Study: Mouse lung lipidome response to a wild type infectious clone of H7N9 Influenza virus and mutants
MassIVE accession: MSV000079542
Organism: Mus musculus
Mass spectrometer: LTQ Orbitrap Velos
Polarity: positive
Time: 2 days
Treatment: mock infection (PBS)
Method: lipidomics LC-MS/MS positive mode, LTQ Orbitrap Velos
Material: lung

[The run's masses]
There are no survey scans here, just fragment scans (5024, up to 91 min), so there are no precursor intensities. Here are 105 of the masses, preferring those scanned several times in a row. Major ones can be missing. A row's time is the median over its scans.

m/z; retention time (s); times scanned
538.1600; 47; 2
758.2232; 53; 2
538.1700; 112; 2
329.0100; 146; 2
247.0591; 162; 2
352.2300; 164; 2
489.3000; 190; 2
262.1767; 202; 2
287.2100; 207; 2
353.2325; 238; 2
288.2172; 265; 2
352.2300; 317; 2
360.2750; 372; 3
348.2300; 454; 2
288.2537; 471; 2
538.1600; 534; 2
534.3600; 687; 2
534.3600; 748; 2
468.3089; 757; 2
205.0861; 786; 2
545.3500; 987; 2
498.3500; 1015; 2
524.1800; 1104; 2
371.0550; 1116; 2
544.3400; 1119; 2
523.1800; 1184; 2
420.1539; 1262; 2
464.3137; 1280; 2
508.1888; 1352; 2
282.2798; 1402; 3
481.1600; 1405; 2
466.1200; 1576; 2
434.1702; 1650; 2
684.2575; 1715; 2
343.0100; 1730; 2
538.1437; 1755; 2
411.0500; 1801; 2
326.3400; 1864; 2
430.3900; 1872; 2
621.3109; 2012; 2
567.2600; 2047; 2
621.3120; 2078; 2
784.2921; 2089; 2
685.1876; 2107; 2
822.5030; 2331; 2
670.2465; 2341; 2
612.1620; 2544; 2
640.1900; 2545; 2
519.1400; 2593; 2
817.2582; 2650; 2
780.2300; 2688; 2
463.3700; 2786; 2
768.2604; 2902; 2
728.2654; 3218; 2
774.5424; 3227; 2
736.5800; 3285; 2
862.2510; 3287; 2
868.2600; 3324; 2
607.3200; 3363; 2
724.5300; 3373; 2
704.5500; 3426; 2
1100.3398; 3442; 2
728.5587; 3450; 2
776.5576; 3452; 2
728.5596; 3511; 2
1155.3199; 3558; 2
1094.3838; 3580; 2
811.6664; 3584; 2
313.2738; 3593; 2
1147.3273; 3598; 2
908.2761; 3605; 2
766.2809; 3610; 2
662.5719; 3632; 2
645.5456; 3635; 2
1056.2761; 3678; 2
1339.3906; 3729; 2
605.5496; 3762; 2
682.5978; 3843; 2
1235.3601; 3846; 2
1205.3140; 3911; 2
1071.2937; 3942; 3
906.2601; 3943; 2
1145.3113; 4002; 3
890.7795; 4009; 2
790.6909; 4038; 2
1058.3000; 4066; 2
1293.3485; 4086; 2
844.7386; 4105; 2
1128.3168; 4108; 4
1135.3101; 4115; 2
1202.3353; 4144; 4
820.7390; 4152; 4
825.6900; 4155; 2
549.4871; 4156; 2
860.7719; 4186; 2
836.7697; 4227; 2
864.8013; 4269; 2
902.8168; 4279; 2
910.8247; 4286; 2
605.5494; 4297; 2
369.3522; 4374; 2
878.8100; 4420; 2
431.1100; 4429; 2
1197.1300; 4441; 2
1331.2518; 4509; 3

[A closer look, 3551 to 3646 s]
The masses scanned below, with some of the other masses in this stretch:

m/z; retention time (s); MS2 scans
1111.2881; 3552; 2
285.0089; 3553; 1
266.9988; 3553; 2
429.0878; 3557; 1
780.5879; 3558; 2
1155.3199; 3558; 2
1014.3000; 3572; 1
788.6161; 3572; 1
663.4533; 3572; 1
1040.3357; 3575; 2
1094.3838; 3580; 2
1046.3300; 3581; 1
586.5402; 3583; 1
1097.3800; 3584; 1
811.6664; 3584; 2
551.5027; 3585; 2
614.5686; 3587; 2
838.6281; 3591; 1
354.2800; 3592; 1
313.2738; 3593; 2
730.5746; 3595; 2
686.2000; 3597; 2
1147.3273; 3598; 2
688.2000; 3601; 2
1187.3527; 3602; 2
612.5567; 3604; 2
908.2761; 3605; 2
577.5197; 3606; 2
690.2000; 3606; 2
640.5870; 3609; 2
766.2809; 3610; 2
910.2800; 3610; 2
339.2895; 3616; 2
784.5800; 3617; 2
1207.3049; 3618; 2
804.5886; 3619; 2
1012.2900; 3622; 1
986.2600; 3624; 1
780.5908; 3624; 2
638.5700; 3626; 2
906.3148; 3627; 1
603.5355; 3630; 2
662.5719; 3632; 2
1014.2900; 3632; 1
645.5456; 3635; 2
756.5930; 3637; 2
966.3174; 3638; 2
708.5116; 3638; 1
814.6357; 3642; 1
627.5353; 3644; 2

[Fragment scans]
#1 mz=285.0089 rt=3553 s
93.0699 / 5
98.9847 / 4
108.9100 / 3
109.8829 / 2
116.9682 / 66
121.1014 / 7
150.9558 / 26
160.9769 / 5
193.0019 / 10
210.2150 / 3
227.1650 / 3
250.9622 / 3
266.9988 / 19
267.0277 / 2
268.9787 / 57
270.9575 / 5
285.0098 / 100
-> Reads as inorganic or metal-containing ion. (p = 0.80)

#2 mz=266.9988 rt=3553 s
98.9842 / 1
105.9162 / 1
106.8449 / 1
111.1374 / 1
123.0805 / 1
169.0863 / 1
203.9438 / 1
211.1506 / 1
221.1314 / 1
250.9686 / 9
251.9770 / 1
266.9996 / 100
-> Reads as inorganic or metal-containing ion. (p = 0.80)

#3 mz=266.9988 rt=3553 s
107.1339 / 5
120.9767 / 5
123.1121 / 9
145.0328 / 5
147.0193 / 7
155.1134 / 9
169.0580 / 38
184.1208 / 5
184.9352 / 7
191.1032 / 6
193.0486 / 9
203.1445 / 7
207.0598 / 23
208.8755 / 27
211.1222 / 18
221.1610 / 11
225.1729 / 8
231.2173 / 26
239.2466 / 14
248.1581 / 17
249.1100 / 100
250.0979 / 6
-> Reads as inorganic or metal-containing ion. This scan alone may not settle the call. (p = 0.78)

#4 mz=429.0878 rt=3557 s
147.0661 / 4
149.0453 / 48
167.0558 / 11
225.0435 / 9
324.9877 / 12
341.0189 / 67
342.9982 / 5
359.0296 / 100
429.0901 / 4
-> Reads as siloxane background ion. (p = 0.95)

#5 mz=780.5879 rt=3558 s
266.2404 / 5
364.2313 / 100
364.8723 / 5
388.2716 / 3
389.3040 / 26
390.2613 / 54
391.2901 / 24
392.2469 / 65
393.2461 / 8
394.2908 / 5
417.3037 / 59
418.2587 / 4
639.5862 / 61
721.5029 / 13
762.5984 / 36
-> Ion formula C45H83NO7P+; adduct and structure open. (p = 0.95). Likely class: Glycerophospholipids. This scan alone may not settle the call.
Annotated peaks:
639.5862 = C40H80O3P+
417.3037 = C29H39NO+•
392.2469 = C23H37O3P+•
389.3040 = C25H41O3+

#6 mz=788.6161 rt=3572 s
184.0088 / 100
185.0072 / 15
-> Ion formula probably C44H87NO8P+.

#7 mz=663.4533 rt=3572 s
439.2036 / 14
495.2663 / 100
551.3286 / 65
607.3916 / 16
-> [M+H]+ of C42H63O4P, probably Tris(2,4-di-tert-butylphenyl)phosphate, CC(C)(C)c1ccc(OP(=O)(Oc2ccc(C(C)(C)C)cc2C(C)(C)C)Oc2ccc(C(C)(C)C)cc2C(C)(C)C)c(C(C)(C)C)c1. (p = 0.80). Likely class: Organic phosphoric acids and derivatives.
Ranked candidates for C42H63O4P [M+H]+:
Tris(2,4-di-tert-butylphenyl)phosphate, CC(C)(C)c1ccc(OP(=O)(Oc2ccc(C(C)(C)C)cc2C(C)(C)C)Oc2ccc(C(C)(C)C)cc2C(C)(C)C)c(C(C)(C)C)c1 0.80
tris(3,5-ditert-butylphenyl) phosphate, CC(C)(C)c1cc(OP(=O)(Oc2cc(C(C)(C)C)cc(C(C)(C)C)c2)Oc2cc(C(C)(C)C)cc(C(C)(C)C)c2)cc(C(C)(C)C)c1 0.04
none of these 0.16
Annotated peaks:
607.3916 = C38H56O4P+ loss of C4H8
551.3286 = C34H48O4P+
495.2663 = C30H40O4P+
439.2036 = C26H32O4P+

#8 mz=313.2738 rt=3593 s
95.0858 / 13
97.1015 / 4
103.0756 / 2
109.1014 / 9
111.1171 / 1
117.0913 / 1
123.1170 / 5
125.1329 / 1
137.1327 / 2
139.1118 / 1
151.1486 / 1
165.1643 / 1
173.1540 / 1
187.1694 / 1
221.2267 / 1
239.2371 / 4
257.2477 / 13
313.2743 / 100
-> Ion formula C19H37O3+; adduct and structure open. (p = 1.00). Likely class: Glycerolipids.
Annotated peaks:
313.2743 = C19H37O3+ (precursor)
257.2477 = C16H33O2+ loss of C3H4O
239.2371 = C16H31O+ loss of C3H6O2
221.2267 = C16H29+ loss of C3H8O3
173.1540 = C10H21O2+
165.1643 = C12H21+
151.1486 = C11H19+
139.1118 = C9H15O+
137.1327 = C10H17+
125.1329 = C9H17+
123.1170 = C9H15+
117.0913 = C6H13O2+
111.1171 = C8H15+
109.1014 = C8H13+
103.0756 = C5H11O2+
97.1015 = C7H13+
95.0858 = C7H11+

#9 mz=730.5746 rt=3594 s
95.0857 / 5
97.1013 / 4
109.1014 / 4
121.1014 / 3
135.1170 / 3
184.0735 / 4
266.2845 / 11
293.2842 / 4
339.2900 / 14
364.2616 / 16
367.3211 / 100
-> Ion formula C41H81NO7P+; adduct and structure open. (p = 0.99). Likely class: Glycerophospholipids.
Annotated peaks:
367.3211 = C23H43O3+
364.2616 = C18H39NO4P+
339.2900 = C21H39O3+
266.2845 = C18H36N+
95.0857 = C7H11+

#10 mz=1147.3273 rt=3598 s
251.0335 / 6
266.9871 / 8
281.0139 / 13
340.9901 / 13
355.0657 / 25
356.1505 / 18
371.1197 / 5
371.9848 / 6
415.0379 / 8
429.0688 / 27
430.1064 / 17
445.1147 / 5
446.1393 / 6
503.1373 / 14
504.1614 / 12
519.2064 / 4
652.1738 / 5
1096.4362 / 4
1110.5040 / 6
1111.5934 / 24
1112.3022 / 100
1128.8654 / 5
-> Ion formula probably C54H60NaO26+.

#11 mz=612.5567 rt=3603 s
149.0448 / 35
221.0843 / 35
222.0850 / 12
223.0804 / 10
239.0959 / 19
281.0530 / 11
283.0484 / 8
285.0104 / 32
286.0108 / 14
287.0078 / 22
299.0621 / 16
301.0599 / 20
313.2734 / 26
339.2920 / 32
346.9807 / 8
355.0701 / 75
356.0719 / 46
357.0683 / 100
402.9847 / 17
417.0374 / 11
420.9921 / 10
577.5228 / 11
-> The ion is best explained as C37H74NO5+.
Annotated peaks:
313.2734 = C19H37O3+
149.0448 = C5H9O5+

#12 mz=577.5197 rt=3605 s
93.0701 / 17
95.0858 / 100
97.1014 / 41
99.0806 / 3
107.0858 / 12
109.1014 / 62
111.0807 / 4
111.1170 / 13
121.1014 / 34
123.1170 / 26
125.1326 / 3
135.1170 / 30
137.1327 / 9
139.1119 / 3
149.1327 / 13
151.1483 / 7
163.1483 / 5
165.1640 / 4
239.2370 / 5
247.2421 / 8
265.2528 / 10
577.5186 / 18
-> Ion formula C37H69O4+; adduct and structure open. (p = 1.00). Likely class: Glycerolipids.
Annotated peaks:
577.5186 = C37H69O4+ (precursor)
265.2528 = C18H33O+
247.2421 = C18H31+
239.2370 = C16H31O+
165.1640 = C12H21+
163.1483 = C12H19+
151.1483 = C11H19+
149.1327 = C11H17+
137.1327 = C10H17+
135.1170 = C10H15+
123.1170 = C9H15+
121.1014 = C9H13+
111.1170 = C8H15+
109.1014 = C8H13+
107.0858 = C8H11+
97.1014 = C7H13+
95.0858 = C7H11+
93.0701 = C7H9+

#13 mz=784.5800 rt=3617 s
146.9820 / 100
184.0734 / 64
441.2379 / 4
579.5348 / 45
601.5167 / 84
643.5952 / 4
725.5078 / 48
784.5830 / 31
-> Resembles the [M+Na]+ spectrum of PC 34:1 (m/z 782.5670); the precursor differs by +H2. 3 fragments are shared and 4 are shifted. Likely C42H84NO8P, observed as [M+Na]+. The link is tentative.
Annotated peaks:
784.5830 = C42H84NNaO8P+ (precursor)
725.5078 = C39H75NaO8P+ loss of C3H9N
601.5167 = C37H70NaO4+
441.2379 = C21H39NaO6P+
146.9820 = C2H5NaO4P+

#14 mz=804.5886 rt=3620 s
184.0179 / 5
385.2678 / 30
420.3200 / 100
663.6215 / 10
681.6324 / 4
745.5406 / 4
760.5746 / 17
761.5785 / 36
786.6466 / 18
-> Ion formula C47H83NO7P+; adduct and structure open. This scan alone may not settle the call.

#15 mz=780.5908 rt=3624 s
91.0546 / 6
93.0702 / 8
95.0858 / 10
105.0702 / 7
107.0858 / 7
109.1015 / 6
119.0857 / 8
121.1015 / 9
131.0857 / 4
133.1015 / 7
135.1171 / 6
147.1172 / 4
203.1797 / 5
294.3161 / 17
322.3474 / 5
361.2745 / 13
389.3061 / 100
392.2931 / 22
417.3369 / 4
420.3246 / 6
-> Ion formula C45H83NO7P+; adduct and structure open. (p = 1.00). Likely class: Glycerophospholipids.
Annotated peaks:
420.3246 = C22H47NO4P+
392.2931 = C20H43NO4P+
389.3061 = C25H41O3+
361.2745 = C23H37O3+
322.3474 = C22H44N+
294.3161 = C20H40N+
203.1797 = C15H23+
135.1171 = C10H15+
133.1015 = C10H13+
121.1015 = C9H13+
119.0857 = C9H11+
109.1015 = C8H13+
107.0858 = C8H11+
105.0702 = C8H9+
95.0858 = C7H11+
93.0702 = C7H9+
91.0546 = C7H7+

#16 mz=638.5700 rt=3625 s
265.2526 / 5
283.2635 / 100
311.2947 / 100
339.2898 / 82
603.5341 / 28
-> Lipid: DG 18:1_18:1 (C39H72O5, [M+NH4]+).
Annotated peaks:
603.5341 = C39H71O4+ loss of H2O + NH3
339.2898 = C21H39O3+
311.2947 = C20H39O2+
283.2635 = C18H35O2+
265.2526 = C18H33O+

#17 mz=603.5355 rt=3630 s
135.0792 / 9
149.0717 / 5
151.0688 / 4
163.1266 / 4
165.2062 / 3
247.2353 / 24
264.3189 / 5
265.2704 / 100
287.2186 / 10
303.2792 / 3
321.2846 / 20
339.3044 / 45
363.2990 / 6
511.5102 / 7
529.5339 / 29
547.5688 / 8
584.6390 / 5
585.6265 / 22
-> Ion formula probably C39H71O4+. Much of the strong signal is not assigned to this ion.

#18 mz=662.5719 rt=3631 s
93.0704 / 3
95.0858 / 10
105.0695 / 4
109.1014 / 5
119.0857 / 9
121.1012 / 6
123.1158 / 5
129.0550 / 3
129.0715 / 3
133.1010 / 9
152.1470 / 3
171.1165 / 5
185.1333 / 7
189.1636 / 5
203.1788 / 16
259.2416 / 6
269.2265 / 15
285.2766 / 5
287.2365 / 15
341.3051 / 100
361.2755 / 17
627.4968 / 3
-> Ion C41H76NO5+, likely [M+NH4]+ of C41H72O5; structure open. (p = 0.96). Likely class: Glycerolipids.
Annotated peaks:
361.2755 = C23H37O3+
341.3051 = C21H41O3+
287.2365 = C20H31O+
269.2265 = C20H29+
259.2416 = C19H31+
203.1788 = C15H23+
189.1636 = C14H21+
185.1333 = C14H17+
171.1165 = C13H15+
133.1010 = C10H13+
121.1012 = C9H13+
119.0857 = C9H11+
109.1014 = C8H13+
105.0695 = C8H9+
95.0858 = C7H11+

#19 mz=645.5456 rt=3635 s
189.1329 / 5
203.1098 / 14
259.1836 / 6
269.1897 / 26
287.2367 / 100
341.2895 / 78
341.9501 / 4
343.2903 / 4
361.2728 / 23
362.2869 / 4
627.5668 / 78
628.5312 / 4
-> Comes out with scan 18, and the two masses fit one molecule, C41H72O5, as [M+NH4]+ there and [M+H]+ here. The ion is then C41H73O5+.

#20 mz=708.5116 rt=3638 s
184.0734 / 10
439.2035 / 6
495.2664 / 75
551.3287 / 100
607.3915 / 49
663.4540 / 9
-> Tentative formulas, best first: C44H71NO4P+, score 0.13.

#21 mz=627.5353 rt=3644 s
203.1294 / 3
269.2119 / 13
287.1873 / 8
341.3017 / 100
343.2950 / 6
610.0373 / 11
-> Ion formula probably C41H71O4+. This scan alone may not settle the call.

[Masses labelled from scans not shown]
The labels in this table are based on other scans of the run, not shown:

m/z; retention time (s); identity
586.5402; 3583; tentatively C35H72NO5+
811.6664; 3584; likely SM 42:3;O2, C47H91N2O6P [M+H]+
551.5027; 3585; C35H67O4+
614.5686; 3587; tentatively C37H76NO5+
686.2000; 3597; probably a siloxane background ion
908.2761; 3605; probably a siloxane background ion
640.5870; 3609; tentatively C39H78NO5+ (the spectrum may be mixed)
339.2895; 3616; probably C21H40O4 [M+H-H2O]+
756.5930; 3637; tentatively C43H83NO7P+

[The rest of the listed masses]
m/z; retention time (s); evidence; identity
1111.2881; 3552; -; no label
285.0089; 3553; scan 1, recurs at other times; probably an inorganic or metal-containing ion (perhaps background, or a peak's tail)
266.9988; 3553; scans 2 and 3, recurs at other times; probably an inorganic or metal-containing ion (perhaps background, or a peak's tail)
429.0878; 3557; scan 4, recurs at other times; probably a siloxane background ion (perhaps background, or a peak's tail)
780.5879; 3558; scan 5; probably C45H83NO7P+
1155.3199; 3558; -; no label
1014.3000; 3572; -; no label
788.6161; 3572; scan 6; tentatively C44H87NO8P+
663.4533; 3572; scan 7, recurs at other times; likely Tris(2,4-di-tert-butylphenyl)phosphate, C42H63O4P [M+H]+, usually a lab contaminant (perhaps background, or a peak's tail)
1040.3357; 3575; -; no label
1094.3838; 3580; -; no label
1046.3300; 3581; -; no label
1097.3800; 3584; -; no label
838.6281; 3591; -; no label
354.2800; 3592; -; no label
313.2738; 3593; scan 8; C19H37O3+
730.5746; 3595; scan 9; C41H81NO7P+
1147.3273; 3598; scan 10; tentatively C54H60NaO26+
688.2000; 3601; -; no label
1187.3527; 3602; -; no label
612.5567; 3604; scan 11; C37H74NO5+
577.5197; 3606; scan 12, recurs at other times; C37H69O4+ (perhaps background, or a peak's tail)
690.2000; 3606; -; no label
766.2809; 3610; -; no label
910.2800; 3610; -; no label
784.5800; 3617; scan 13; probably C42H84NO8P [M+Na]+
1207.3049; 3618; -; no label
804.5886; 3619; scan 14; probably C47H83NO7P+
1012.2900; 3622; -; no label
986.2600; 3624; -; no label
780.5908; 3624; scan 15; C45H83NO7P+
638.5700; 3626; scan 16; DG 18:1_18:1, C39H72O5 [M+NH4]+
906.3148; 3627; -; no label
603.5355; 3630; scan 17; tentatively C39H71O4+ (the spectrum may be mixed)
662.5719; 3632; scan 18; probably C41H72O5 [M+NH4]+
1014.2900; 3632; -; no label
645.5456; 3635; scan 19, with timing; probably [M+H]+ of the molecule that gives 662.5719 (C41H72O5)
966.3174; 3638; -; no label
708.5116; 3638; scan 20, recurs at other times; no label (perhaps background, or a peak's tail)
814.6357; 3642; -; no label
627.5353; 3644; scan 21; tentatively C41H71O4+

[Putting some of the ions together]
- At 3632 s, 2 masses probably come from one molecule, C41H72O5: 662.5719 [M+NH4]+ and 645.5456 [M+H]+.